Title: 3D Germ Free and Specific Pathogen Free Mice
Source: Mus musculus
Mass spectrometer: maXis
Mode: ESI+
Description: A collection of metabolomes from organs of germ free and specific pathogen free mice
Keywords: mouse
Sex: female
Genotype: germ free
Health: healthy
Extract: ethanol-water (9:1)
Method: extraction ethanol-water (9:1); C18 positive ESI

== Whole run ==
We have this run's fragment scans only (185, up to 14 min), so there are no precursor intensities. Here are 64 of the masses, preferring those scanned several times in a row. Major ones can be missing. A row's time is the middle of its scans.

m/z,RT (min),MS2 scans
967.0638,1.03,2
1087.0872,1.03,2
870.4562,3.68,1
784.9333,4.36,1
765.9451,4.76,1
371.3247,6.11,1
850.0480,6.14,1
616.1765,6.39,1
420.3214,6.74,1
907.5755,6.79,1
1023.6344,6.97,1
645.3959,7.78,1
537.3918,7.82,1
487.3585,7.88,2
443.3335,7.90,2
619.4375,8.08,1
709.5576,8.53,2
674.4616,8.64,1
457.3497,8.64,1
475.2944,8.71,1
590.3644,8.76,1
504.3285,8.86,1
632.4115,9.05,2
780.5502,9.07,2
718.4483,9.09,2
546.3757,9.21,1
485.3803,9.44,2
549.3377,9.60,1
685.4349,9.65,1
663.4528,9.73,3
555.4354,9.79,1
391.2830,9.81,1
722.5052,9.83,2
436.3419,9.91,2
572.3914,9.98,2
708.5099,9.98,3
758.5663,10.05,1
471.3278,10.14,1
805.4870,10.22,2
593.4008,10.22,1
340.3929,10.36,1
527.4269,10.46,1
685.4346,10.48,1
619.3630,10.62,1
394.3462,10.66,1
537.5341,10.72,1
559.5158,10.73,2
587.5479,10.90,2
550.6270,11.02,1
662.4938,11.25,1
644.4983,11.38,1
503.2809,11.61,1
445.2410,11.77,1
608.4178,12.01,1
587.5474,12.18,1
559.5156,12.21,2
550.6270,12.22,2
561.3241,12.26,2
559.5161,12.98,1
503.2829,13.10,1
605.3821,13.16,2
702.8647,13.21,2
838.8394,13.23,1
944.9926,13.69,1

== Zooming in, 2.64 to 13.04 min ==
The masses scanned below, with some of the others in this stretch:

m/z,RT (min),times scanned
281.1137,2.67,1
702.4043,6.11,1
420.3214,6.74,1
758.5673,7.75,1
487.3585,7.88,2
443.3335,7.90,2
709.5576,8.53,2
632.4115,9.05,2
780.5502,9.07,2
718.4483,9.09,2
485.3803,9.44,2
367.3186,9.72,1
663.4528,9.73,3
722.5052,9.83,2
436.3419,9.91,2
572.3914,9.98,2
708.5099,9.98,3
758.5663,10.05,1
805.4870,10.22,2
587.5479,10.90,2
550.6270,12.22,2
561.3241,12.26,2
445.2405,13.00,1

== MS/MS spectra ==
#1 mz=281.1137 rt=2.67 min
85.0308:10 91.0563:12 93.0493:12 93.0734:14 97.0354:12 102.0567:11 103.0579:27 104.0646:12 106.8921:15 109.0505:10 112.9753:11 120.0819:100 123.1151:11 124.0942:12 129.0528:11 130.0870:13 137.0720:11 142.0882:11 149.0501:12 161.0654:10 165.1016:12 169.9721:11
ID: C13H17N2O5+; most likely C13H16N2O5 as [M+H]+. No structure assigned. Some main peaks are unassigned, so the spectrum may be mixed.

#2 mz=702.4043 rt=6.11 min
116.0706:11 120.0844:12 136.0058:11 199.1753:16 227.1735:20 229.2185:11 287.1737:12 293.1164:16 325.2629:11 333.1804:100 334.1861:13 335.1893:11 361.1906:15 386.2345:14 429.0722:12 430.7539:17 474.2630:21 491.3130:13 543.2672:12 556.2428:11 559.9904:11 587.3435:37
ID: By mass alone: 116.0706 C5H10NO2+.

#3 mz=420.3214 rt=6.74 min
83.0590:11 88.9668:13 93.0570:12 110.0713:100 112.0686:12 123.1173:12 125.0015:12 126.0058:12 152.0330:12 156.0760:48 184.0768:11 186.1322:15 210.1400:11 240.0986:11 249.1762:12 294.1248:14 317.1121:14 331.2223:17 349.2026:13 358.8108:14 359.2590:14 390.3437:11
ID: C24H42N3O3+; most likely C24H41N3O3 as [M+H]+. No structure assigned.

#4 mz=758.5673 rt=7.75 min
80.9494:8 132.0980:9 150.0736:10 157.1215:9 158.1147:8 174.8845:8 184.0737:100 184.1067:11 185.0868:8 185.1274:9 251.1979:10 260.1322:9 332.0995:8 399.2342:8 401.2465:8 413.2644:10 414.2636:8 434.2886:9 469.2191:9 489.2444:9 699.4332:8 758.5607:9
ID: PC 34:2, C42H80NO8P, [M+H]+; phosphatidylcholine by its class-specific fragments.
Assigned peaks:
  157.1215: C9H17O2+
  184.0737: C5H15NO4P+
  413.2644: C19H42O7P+
  758.5607: precursor

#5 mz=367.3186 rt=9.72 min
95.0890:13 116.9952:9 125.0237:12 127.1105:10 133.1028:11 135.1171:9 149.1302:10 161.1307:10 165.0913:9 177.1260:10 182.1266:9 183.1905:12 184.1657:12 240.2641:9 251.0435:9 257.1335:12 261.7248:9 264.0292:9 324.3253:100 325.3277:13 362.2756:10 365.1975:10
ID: By mass alone: 135.1171 C10H15+, 125.0237 C6H5O3+.

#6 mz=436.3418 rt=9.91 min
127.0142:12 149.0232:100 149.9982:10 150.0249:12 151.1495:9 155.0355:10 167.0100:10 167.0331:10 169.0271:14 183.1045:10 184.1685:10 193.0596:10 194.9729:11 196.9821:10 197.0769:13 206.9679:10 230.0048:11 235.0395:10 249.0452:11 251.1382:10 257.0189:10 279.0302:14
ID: Composition C26H46NO4+; not identified further. (p = 0.93). Class: Benzene and substituted derivatives.
Assigned peaks:
  149.0232: C8H5O3+
  167.0331: C8H7O4+
  183.1045: C13H13N+•
  184.1685: C11H22NO+
Candidates for C26H42O4 [M+NH4]+, with the chance of each:
  Diisononyl phthalate, CC(C)CCCCCCOC(=O)c1ccccc1C(=O)OCCCCCCC(C)C: 0.25
  Dinonyl phthalate, CCCCCCCCCOC(=O)c1ccccc1C(=O)OCCCCCCCCC: 0.06
  bis(2-ethylheptyl) benzene-1,2-dicarboxylate, CCCCCC(CC)COC(=O)c1ccccc1C(=O)OCC(CC)CCCCC: 0.05
  Octyl decyl phthalate, CCCCCCCCCCOC(=O)c1ccccc1C(=O)OCCCCCCCC: 0.05
  2-(16-methylheptadecan-7-yloxycarbonyl)benzoic acid, CCCCCCC(CCCCCCCCC(C)C)OC(=O)c1ccccc1C(=O)O: 0.04
  none of these: 0.55

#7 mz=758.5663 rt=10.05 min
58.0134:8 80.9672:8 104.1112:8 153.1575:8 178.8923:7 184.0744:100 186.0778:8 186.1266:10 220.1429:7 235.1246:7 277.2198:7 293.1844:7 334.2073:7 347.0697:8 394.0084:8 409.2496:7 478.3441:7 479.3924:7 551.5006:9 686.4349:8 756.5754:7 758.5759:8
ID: Fragments are those of a phosphatidylcholine. Mass fits PC 34:2, C42H80NO8P, as [M+H]+.
Assigned peaks:
  184.0744: C5H15NO4P+
  186.1266: C13H16N+
  409.2496: C23H38O4P+
  551.5006: C35H67O4+
  758.5759: precursor

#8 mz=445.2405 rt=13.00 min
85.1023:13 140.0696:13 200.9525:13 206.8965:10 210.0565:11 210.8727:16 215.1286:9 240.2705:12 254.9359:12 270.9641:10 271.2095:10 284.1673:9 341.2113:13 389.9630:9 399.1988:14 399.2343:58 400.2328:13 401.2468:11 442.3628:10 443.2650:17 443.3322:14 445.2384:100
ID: Precursor loses CH2O2 to 399.2343, C2H6O to 399.1988.

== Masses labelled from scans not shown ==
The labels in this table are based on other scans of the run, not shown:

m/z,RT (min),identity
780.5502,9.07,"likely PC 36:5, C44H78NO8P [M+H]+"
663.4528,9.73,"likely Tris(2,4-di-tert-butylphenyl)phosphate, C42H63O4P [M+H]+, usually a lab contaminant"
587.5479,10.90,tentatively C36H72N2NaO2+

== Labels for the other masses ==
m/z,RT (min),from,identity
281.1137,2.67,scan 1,probably C13H16N2O5 [M+H]+ (the spectrum may be mixed)
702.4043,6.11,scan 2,not assigned
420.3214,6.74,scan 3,probably C24H41N3O3 [M+H]+
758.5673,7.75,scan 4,"PC 34:2, C42H80NO8P [M+H]+"
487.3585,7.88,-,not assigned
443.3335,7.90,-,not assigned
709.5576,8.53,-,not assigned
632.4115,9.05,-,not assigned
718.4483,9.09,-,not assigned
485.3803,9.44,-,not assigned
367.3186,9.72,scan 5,not assigned
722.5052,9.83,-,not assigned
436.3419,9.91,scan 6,C26H46NO4+
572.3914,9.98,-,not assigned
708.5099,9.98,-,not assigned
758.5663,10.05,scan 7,"PC 34:2, C42H80NO8P [M+H]+"
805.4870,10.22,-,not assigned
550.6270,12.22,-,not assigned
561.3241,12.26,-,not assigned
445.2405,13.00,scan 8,not assigned